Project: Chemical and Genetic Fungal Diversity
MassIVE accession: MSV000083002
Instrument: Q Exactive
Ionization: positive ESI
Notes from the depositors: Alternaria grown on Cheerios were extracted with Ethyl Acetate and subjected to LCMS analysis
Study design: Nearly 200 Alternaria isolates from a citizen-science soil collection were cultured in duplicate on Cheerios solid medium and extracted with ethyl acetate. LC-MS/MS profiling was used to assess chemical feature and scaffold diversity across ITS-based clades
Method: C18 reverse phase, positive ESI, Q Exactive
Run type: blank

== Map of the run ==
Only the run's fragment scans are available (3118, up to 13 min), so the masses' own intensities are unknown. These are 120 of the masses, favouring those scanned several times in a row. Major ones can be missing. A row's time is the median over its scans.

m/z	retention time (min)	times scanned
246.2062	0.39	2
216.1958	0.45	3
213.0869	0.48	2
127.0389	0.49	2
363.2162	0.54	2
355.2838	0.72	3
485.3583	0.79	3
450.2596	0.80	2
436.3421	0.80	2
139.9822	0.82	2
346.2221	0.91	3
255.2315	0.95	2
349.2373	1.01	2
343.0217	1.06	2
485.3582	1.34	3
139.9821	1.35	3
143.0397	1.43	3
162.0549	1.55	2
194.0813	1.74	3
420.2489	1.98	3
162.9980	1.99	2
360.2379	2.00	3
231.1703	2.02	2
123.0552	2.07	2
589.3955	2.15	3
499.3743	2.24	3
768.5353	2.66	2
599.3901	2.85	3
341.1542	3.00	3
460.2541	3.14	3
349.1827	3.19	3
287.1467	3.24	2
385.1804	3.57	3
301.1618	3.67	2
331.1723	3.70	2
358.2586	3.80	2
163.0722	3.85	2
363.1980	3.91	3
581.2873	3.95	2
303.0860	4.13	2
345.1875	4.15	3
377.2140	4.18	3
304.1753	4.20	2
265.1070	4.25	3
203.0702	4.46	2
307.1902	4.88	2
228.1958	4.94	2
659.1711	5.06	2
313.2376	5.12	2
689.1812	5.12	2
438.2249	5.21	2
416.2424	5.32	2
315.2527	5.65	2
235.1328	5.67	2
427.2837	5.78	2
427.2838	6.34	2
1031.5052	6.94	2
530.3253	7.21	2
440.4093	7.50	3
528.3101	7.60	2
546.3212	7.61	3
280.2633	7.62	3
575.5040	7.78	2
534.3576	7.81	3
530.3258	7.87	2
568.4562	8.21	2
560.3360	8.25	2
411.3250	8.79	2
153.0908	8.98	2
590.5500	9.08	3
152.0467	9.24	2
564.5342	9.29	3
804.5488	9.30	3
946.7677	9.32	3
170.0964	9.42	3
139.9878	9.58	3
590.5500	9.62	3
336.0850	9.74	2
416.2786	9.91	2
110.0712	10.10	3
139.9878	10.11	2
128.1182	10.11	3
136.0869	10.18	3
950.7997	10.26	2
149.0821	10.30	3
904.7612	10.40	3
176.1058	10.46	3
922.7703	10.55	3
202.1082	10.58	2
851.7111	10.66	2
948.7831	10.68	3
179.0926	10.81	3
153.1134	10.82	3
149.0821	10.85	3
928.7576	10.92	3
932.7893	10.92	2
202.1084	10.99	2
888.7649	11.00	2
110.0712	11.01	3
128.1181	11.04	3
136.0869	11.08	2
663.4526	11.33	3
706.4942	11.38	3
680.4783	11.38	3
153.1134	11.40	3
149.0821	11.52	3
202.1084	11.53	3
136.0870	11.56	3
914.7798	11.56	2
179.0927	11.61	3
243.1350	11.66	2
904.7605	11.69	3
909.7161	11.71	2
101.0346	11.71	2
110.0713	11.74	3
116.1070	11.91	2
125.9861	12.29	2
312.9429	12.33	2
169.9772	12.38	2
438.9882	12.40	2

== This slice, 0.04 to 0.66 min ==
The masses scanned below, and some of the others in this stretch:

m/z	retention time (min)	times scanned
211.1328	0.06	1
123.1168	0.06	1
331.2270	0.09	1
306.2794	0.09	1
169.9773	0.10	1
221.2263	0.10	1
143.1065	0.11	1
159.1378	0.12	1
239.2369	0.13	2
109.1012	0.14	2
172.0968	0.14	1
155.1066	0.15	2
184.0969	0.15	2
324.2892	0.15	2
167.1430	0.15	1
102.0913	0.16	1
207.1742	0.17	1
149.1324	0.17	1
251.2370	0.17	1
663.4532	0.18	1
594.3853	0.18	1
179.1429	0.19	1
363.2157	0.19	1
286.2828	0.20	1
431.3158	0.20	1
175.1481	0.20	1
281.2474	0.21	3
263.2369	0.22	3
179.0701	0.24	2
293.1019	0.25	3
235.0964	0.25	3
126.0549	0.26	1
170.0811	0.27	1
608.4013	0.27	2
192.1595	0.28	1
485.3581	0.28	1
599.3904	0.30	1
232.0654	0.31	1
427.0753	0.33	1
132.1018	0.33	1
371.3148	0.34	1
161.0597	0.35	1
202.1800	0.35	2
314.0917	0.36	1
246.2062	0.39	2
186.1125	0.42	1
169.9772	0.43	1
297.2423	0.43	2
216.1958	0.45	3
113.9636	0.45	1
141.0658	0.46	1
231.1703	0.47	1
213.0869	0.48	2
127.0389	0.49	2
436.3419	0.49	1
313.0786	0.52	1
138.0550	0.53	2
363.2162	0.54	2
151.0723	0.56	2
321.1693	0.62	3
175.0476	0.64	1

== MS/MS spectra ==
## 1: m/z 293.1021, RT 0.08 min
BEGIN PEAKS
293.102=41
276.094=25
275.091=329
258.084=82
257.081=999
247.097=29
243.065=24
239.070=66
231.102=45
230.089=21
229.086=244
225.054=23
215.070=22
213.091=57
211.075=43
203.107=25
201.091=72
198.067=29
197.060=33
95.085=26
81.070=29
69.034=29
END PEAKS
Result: C15H16O6, seen as [M+H]+. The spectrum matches Altenuene, O=C1OC2(C)CC(O)C(O)C=C2c2cc(OC)cc(O)c21 (MSI level 2). (Benzopyrans).
Annotated peaks: 293.102: C15H17O6+ precursor; 275.091: C15H15O5+; 257.081: C15H13O4+; 239.070: C15H11O3+; 231.102: C14H15O3+; 229.086: C14H13O3+; 225.054: C14H9O3+; 215.070: C13H11O3+; 213.091: C14H13O2+; 211.075: C14H11O2+; 203.107: C13H15O2+; 201.091: C13H13O2+; 197.060: C13H9O2+; 69.034: C4H5O+

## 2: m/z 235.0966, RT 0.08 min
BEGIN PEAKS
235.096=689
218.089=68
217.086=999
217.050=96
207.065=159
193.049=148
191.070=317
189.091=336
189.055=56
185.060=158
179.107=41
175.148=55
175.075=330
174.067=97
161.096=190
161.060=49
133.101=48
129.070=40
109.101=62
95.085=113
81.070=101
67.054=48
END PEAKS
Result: Ion C13H15O4+, likely [M+H]+ of C13H14O4; structure open. (p = 0.82).
Annotated peaks: 235.096: C13H15O4+ precursor; 217.086: C13H13O3+; 207.065: C11H11O4+; 193.049: C10H9O4+; 191.070: C11H11O3+; 189.091: C12H13O2+; 189.055: C11H9O3+; 185.060: C12H9O2+; 179.107: C11H15O2+; 175.075: C11H11O2+; 161.096: C11H13O+; 161.060: C10H9O2+; 133.101: C10H13+; 129.070: C10H9+; 95.085: C7H11+; 81.070: C6H9+; 67.054: C5H7+

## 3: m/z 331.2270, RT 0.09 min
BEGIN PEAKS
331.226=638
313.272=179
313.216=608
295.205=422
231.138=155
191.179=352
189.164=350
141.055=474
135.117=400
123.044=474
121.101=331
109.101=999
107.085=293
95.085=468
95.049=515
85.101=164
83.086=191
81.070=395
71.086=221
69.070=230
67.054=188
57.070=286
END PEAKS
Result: Ion formula C21H31O3+; adduct and structure open. (p = 1.00).
Annotated peaks: 331.226: C21H31O3+ precursor; 313.216: C21H29O2+; 295.205: C21H27O+; 231.138: C15H19O2+; 191.179: C14H23+; 189.164: C14H21+; 141.055: C7H9O3+; 135.117: C10H15+; 123.044: C7H7O2+; 121.101: C9H13+; 109.101: C8H13+; 107.085: C8H11+; 95.085: C7H11+; 95.049: C6H7O+; 85.101: C6H13+; 83.086: C6H11+; 81.070: C6H9+; 71.086: C5H11+; 69.070: C5H9+; 67.054: C5H7+; 57.070: C4H9+

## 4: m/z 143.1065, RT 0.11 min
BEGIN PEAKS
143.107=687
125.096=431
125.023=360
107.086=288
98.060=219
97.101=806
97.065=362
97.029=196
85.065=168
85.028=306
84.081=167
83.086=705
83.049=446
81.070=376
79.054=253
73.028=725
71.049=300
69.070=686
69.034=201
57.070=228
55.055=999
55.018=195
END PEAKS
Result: Mass differences fit H2O to 125.096, CH2O2 to 97.101, C2H6O to 97.065, C2H4O2 to 83.086. Low-mass fragments fit 125.096 C8H13O+, 98.060 C5H8NO+, 97.101 C7H13+, 97.065 C6H9O+, 85.065 C5H9O+, 85.028 C4H5O2+, 84.081 C5H10N+, 83.086 C6H11+, 83.049 C5H7O+, 81.070 C6H9+, 73.028 C3H5O2+, 71.049 C4H7O+, 69.070 C5H9+, 69.034 C4H5O+, 57.070 C4H9+, 55.055 C4H7+, 55.018 C3H3O+. No formula scored well. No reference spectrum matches.

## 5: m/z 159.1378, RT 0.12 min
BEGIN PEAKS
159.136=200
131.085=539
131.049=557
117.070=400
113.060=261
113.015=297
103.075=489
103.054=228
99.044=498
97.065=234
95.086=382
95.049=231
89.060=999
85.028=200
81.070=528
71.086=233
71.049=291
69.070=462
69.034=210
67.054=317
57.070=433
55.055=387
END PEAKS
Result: Ion C9H19O2+, likely [M+H]+ of C9H18O2; structure open. (p = 0.98).
Annotated peaks: 159.136: C9H19O2+ precursor; 103.075: C5H11O2+; 97.065: C6H9O+; 95.086: C7H11+; 81.070: C6H9+; 71.086: C5H11+; 71.049: C4H7O+; 69.070: C5H9+; 69.034: C4H5O+; 67.054: C5H7+; 57.070: C4H9+; 55.055: C4H7+

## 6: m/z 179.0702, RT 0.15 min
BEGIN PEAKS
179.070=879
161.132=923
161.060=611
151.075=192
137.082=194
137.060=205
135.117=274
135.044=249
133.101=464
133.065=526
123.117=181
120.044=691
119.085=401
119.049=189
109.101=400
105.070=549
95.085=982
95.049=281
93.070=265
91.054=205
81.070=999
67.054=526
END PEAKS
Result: Ion formula C10H11O3+; adduct and structure open. (p = 1.00).
Annotated peaks: 179.070: C10H11O3+ precursor; 161.060: C10H9O2+; 151.075: C9H11O2+; 137.060: C8H9O2+; 135.044: C8H7O2+; 133.065: C9H9O+; 119.049: C8H7O+; 105.070: C8H9+; 95.085: C7H11+; 95.049: C6H7O+; 93.070: C7H9+; 91.054: C7H7+; 81.070: C6H9+; 67.054: C5H7+

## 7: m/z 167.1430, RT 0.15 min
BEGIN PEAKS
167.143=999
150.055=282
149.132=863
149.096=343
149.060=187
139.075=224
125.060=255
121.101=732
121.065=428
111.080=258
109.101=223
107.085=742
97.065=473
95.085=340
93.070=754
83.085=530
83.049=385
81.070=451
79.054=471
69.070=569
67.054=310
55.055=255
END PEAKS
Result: The ion is best explained as C11H19O+.
Annotated peaks: 167.143: C11H19O+ precursor; 149.132: C11H17+; 121.101: C9H13+; 111.080: C7H11O+; 109.101: C8H13+; 107.085: C8H11+; 97.065: C6H9O+; 95.085: C7H11+; 93.070: C7H9+; 83.085: C6H11+; 83.049: C5H7O+; 81.070: C6H9+; 79.054: C6H7+; 69.070: C5H9+; 67.054: C5H7+; 55.055: C4H7+

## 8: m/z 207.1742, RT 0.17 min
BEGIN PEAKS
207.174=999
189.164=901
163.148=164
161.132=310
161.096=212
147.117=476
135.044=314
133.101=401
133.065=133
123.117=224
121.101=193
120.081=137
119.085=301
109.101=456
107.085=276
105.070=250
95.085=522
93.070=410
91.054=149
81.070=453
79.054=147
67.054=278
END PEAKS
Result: Formula only (level 4): ion C14H23O+; adduct uncertain.
Annotated peaks: 207.174: C14H23O+ precursor; 189.164: C14H21+; 163.148: C12H19+; 161.132: C12H17+; 147.117: C11H15+; 133.101: C10H13+; 123.117: C9H15+; 121.101: C9H13+; 119.085: C9H11+; 109.101: C8H13+; 107.085: C8H11+; 105.070: C8H9+; 95.085: C7H11+; 93.070: C7H9+; 91.054: C7H7+; 81.070: C6H9+; 79.054: C6H7+; 67.054: C5H7+

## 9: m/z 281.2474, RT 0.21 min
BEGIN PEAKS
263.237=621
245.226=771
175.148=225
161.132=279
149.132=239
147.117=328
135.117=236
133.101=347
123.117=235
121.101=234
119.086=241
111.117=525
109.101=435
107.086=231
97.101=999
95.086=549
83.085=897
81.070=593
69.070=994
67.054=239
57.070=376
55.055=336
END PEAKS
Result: Ion formula C18H33O2+; adduct and structure open. (p = 1.00).
Annotated peaks: 263.237: C18H31O+; 245.226: C18H29+; 149.132: C11H17+; 147.117: C11H15+; 135.117: C10H15+; 133.101: C10H13+; 123.117: C9H15+; 121.101: C9H13+; 119.086: C9H11+; 111.117: C8H15+; 109.101: C8H13+; 107.086: C8H11+; 97.101: C7H13+; 95.086: C7H11+; 83.085: C6H11+; 81.070: C6H9+; 69.070: C5H9+; 67.054: C5H7+; 57.070: C4H9+; 55.055: C4H7+

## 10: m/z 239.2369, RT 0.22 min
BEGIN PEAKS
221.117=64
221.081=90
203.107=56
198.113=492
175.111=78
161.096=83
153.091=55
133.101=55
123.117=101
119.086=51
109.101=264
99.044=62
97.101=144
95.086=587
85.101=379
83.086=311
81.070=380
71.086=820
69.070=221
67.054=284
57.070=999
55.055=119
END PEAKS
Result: Ion formula C16H31O+; adduct and structure open. (p = 1.00).
Annotated peaks: 123.117: C9H15+; 109.101: C8H13+; 97.101: C7H13+; 95.086: C7H11+; 85.101: C6H13+; 83.086: C6H11+; 81.070: C6H9+; 71.086: C5H11+; 69.070: C5H9+; 67.054: C5H7+; 57.070: C4H9+; 55.055: C4H7+

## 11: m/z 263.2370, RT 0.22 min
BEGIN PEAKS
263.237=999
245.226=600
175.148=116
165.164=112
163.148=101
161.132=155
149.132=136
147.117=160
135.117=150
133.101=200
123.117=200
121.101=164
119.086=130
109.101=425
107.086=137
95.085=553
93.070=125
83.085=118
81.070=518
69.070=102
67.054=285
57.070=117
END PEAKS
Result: Ion formula C18H31O+; adduct and structure open. (p = 1.00). Class: Fatty Acyls.
Annotated peaks: 263.237: C18H31O+ precursor; 245.226: C18H29+; 175.148: C13H19+; 165.164: C12H21+; 163.148: C12H19+; 161.132: C12H17+; 149.132: C11H17+; 147.117: C11H15+; 135.117: C10H15+; 133.101: C10H13+; 123.117: C9H15+; 121.101: C9H13+; 119.086: C9H11+; 109.101: C8H13+; 107.086: C8H11+; 95.085: C7H11+; 93.070: C7H9+; 83.085: C6H11+; 81.070: C6H9+; 69.070: C5H9+; 67.054: C5H7+; 57.070: C4H9+

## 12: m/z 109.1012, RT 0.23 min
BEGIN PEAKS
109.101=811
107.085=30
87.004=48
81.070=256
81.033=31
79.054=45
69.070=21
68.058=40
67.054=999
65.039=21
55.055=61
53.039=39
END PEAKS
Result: Ion formula C8H13+; adduct and structure open. Possibly formed in the source. (p = 1.00).
Annotated peaks: 109.101: C8H13+ precursor; 81.070: C6H9+; 79.054: C6H7+; 67.054: C5H7+; 55.055: C4H7+

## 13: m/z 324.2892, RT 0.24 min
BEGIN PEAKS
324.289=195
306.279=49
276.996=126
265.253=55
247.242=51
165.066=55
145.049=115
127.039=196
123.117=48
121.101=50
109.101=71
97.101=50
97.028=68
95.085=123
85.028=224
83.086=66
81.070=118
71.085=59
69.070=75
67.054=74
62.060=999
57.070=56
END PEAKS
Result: Fragments are those of a N-acylethanolamine. Mass fits NAE 18:2, C20H37NO2, as [M+H]+.
Annotated peaks: 324.289: C20H38NO2+ precursor; 306.279: C20H36NO+; 265.253: C18H33O+; 247.242: C18H31+; 123.117: C9H15+; 121.101: C9H13+; 109.101: C8H13+; 97.101: C7H13+; 97.028: C5H5O2+; 95.085: C7H11+; 85.028: C4H5O2+; 83.086: C6H11+; 81.070: C6H9+; 71.085: C5H11+; 69.070: C5H9+; 67.054: C5H7+; 62.060: C2H8NO+; 57.070: C4H9+

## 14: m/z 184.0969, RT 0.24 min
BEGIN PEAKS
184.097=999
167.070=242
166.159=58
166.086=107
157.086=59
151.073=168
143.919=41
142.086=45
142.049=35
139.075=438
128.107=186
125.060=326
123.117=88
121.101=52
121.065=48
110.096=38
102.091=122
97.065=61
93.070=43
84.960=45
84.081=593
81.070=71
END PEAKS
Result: Ion formula C9H14NO3+; adduct and structure open. (p = 0.99).
Annotated peaks: 184.097: C9H14NO3+ precursor; 167.070: C9H11O3+; 166.086: C9H12NO2+; 157.086: C8H13O3+; 142.086: C7H12NO2+; 142.049: C6H8NO3+; 139.075: C8H11O2+; 128.107: C7H14NO+; 125.060: C7H9O2+; 121.065: C8H9O+; 110.096: C7H12N+; 102.091: C5H12NO+; 97.065: C6H9O+; 93.070: C7H9+; 84.081: C5H10N+; 81.070: C6H9+

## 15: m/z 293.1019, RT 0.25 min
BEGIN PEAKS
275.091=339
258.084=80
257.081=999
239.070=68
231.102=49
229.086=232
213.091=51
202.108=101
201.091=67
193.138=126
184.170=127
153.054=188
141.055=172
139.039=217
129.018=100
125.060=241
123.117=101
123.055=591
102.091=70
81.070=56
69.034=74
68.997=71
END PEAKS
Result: Ion C15H17O6+, likely [M+H]+ of C15H16O6; structure open. (p = 0.98).
Annotated peaks: 275.091: C15H15O5+; 257.081: C15H13O4+; 239.070: C15H11O3+; 231.102: C14H15O3+; 229.086: C14H13O3+; 213.091: C14H13O2+; 201.091: C13H13O2+; 153.054: C8H9O3+; 141.055: C7H9O3+; 139.039: C7H7O3+; 129.018: C5H5O4+; 125.060: C7H9O2+; 81.070: C6H9+; 69.034: C4H5O+; 68.997: C3HO2+
Chance of each structure for C15H16O6 [M+H]+: Altenuene, COc1cc(O)c2c(c1)C1=CC(O)C(O)CC1(C)OC2=O: 0.14; none of these: 0.86

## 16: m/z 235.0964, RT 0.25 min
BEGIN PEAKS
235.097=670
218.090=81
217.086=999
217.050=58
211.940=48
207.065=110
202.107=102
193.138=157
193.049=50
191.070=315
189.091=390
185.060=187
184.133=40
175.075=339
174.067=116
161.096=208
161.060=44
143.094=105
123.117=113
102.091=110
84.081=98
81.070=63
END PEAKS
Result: Ion C13H15O4+, likely [M+H]+ of C13H14O4; structure open. (p = 0.81).
Annotated peaks: 235.097: C13H15O4+ precursor; 217.086: C13H13O3+; 207.065: C11H11O4+; 193.049: C10H9O4+; 191.070: C11H11O3+; 189.091: C12H13O2+; 185.060: C12H9O2+; 175.075: C11H11O2+; 174.067: C11H10O2+•; 161.096: C11H13O+; 161.060: C10H9O2+; 81.070: C6H9+

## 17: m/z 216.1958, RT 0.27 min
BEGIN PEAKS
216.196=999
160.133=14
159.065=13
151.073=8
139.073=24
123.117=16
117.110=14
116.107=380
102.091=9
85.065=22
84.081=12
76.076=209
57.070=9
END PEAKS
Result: Ion C12H26NO2+, likely [M+H]+ of C12H25NO2; structure open. (p = 0.99).
Annotated peaks: 216.196: C12H26NO2+ precursor; 123.117: C9H15+; 116.107: C6H14NO+; 85.065: C5H9O+; 76.076: C3H10NO+

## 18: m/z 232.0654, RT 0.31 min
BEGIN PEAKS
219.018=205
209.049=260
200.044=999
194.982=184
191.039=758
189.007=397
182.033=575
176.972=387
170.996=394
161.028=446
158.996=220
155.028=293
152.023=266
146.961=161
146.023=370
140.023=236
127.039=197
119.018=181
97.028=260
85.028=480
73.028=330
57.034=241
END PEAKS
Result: Low-mass fragments fit 127.039 C6H7O3+, 97.028 C5H5O2+, 85.028 C4H5O2+, 73.028 C3H5O2+, 57.034 C3H5O+. No formula scored well. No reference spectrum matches.

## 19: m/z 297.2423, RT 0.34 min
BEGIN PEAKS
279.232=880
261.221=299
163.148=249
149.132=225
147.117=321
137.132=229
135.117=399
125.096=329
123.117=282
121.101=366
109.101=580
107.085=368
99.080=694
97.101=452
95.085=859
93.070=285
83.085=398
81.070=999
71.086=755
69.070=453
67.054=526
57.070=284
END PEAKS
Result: Ion formula C18H33O3+; adduct and structure open. (p = 1.00).
Annotated peaks: 279.232: C18H31O2+; 261.221: C18H29O+; 163.148: C12H19+; 149.132: C11H17+; 147.117: C11H15+; 137.132: C10H17+; 135.117: C10H15+; 125.096: C8H13O+; 123.117: C9H15+; 121.101: C9H13+; 109.101: C8H13+; 107.085: C8H11+; 99.080: C6H11O+; 97.101: C7H13+; 95.085: C7H11+; 93.070: C7H9+; 83.085: C6H11+; 81.070: C6H9+; 71.086: C5H11+; 69.070: C5H9+; 67.054: C5H7+; 57.070: C4H9+

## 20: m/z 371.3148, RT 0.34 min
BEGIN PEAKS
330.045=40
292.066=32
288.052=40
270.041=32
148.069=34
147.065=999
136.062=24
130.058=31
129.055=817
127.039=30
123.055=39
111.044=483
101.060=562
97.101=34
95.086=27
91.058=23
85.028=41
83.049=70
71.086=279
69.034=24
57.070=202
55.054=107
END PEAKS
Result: Level 3: C22H42O4 | [M+H]+ | Di(2-ethylhexyl) adipate or isomer | CCCCC(CC)COC(=O)CCCCC(=O)OCC(CC)CCCC. Belongs to Lipids and lipid-like molecules / Fatty Acyls.
Annotated peaks: 147.065: C6H11O4+; 129.055: C6H9O3+; 111.044: C6H7O2+; 101.060: C5H9O2+; 83.049: C5H7O+; 71.086: C5H11+; 57.070: C4H9+; 55.054: C4H7+

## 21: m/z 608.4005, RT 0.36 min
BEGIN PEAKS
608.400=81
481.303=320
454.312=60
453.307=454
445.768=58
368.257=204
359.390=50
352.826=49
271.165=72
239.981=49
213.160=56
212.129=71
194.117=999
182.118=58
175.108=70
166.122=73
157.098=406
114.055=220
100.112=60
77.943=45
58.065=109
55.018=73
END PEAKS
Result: Ion C31H54N5O7+, likely [M+H]+ of C31H53N5O7; structure open. (p = 0.97). Class: Peptidomimetics.
Annotated peaks: 608.400: C31H54N5O7+ precursor; 453.307: C23H41N4O5+; 271.165: C13H23N2O4+; 213.160: C11H21N2O2+; 212.129: C11H18NO3+; 194.117: C11H16NO2+; 182.118: C10H16NO2+; 175.108: C7H15N2O3+; 166.122: C10H16NO+; 157.098: C7H13N2O2+; 114.055: C5H8NO2+; 100.112: C6H14N+; 58.065: C3H8N+; 55.018: C3H3O+
Chance of each structure for C31H53N5O7 [M+H]+: CCC(C)C1NC(=O)C2CCCN2C(=O)C(C(C)CC)OC(=O)CCNC(=O)C(C)N(C)C(=O)C(C(C)CC)N(C)C1=O: 0.07; CCC(C)C1N=C(O)C2CCCN2C(=O)C(CC(C)C)OC(=O)CCN=C(O)C(C)N(C)C(=O)C(C(C)CC)N(C)C1=O: 0.06; none of these: 0.87

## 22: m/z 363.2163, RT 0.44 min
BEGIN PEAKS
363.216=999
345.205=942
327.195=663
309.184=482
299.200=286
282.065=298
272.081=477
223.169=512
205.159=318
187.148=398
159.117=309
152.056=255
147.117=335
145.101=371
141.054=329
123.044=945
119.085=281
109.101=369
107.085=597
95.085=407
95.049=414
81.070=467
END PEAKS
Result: Ion C21H31O5+, likely [M+H]+ of C21H30O5; structure open. (p = 0.94). Class: Prenol lipids.
Annotated peaks: 363.216: C21H31O5+ precursor; 345.205: C21H29O4+; 327.195: C21H27O3+; 309.184: C21H25O2+; 299.200: C20H27O2+; 223.169: C14H23O2+; 205.159: C14H21O+; 187.148: C14H19+; 159.117: C12H15+; 147.117: C11H15+; 145.101: C11H13+; 141.054: C7H9O3+; 123.044: C7H7O2+; 119.085: C9H11+; 109.101: C8H13+; 107.085: C8H11+; 95.085: C7H11+; 95.049: C6H7O+; 81.070: C6H9+
Chance of each structure for C21H30O5 [M+H]+: Tricycloalternarene K, CC(CCCC(C)C1=CCC2(C)OC3=C(CC12)C(=O)CCC3O)C(=O)O: 0.08; CC(CCCC(C)C1=CCC2(C)OC3=C(CC12)C(=O)C(O)CC3)C(=O)O: 0.04; CC(C=O)=CCCC(C)C1=CCC(C)(O)C1CC1=C(O)CCC(O)C1=O: 0.03; none of these: 0.85

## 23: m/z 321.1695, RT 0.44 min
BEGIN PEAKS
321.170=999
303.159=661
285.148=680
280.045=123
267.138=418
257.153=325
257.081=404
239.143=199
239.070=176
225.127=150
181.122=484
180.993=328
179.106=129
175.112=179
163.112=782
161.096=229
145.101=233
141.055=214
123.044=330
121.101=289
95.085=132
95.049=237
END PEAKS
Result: Ion C18H25O5+, likely [M+H]+ of C18H24O5; structure open. (p = 0.94).
Annotated peaks: 321.170: C18H25O5+ precursor; 303.159: C18H23O4+; 285.148: C18H21O3+; 267.138: C18H19O2+; 257.153: C17H21O2+; 239.143: C17H19O+; 225.127: C16H17O+; 181.122: C11H17O2+; 179.106: C11H15O2+; 175.112: C12H15O+; 163.112: C11H15O+; 161.096: C11H13O+; 145.101: C11H13+; 141.055: C7H9O3+; 123.044: C7H7O2+; 121.101: C9H13+; 95.085: C7H11+; 95.049: C6H7O+
Chance of each structure for C18H24O5 [M+H]+: CC12CCC3C(CCC4(O)C(O)C(=O)C=CC34O)C1CCC2=O: 0.04; Tricycloalternarene L, CC(CCC(=O)O)C1=CCC2(C)OC3=C(CC12)C(=O)CCC3O: 0.03; Tricycloalternarene a, CC(CCC(=O)O)C1=CCC2(C)OC3=C(CC12)C(=O)C(O)CC3: 0.03; none of these: 0.90

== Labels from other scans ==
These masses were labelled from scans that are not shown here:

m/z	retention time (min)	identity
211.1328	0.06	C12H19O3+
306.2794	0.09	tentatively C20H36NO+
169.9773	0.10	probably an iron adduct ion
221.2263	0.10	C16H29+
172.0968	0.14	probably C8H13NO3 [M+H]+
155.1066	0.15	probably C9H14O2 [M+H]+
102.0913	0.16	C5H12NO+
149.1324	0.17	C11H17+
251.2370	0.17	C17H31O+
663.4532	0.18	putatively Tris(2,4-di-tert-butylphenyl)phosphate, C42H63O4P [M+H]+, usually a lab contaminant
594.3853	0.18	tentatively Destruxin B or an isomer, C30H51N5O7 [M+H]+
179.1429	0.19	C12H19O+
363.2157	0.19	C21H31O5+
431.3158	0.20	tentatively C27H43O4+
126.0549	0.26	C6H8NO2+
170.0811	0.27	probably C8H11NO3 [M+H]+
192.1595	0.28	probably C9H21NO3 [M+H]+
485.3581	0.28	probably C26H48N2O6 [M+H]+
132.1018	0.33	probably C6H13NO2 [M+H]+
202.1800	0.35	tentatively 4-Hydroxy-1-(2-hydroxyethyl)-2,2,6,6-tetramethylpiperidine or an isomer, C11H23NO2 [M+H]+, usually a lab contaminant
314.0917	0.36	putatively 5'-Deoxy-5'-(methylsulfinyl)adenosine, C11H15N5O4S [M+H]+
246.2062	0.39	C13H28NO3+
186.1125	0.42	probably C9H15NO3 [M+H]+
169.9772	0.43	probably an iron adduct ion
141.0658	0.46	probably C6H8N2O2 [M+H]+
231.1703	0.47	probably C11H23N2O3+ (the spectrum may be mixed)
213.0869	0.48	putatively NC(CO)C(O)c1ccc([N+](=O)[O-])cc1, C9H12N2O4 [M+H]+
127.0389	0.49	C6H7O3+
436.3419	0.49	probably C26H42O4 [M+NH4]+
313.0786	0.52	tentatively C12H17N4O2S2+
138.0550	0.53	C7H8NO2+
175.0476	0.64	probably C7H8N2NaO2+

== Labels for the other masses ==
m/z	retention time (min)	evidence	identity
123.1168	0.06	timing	probably [M+H-2H2O]+ of the molecule that gives 159.1378 (C9H18O2)
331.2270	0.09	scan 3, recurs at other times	C21H31O3+ (perhaps background, or a peak's tail)
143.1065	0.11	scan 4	no label
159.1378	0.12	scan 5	probably C9H18O2 [M+H]+
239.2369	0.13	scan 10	C16H31O+
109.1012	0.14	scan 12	C8H13+
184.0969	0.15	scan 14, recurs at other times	C9H14NO3+ (perhaps background, or a peak's tail)
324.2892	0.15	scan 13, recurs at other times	NAE 18:2, C20H37NO2 [M+H]+ (perhaps background, or a peak's tail)
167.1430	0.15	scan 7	C11H19O+
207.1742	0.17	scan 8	C14H23O+
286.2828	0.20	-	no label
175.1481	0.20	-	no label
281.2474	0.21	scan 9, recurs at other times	C18H33O2+ (perhaps background, or a peak's tail)
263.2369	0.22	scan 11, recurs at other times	C18H31O+ (perhaps background, or a peak's tail)
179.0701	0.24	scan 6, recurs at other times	C10H11O3+ (perhaps background, or a peak's tail)
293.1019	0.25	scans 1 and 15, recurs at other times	putatively Altenuene, C15H16O6 [M+H]+ (perhaps background, or a peak's tail)
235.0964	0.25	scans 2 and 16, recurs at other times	probably C13H14O4 [M+H]+ (perhaps background, or a peak's tail)
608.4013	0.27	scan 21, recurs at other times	probably C31H53N5O7 [M+H]+ (perhaps background, or a peak's tail)
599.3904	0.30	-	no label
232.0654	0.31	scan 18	no label
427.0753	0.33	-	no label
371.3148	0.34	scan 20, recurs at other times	tentatively Di(2-ethylhexyl) adipate or an isomer, C22H42O4 [M+H]+, usually a lab contaminant (perhaps background, or a peak's tail)
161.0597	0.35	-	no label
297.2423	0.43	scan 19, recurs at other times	C18H33O3+ (perhaps background, or a peak's tail)
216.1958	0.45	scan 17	probably C12H25NO2 [M+H]+
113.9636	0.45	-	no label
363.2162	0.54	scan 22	probably C21H30O5 [M+H]+
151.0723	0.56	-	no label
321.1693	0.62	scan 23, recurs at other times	probably C18H24O5 [M+H]+ (perhaps background, or a peak's tail)

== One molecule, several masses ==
- At 0.12 min, 2 masses probably come from one molecule, C9H18O2: 159.1378 [M+H]+ and 123.1168 [M+H-2H2O]+.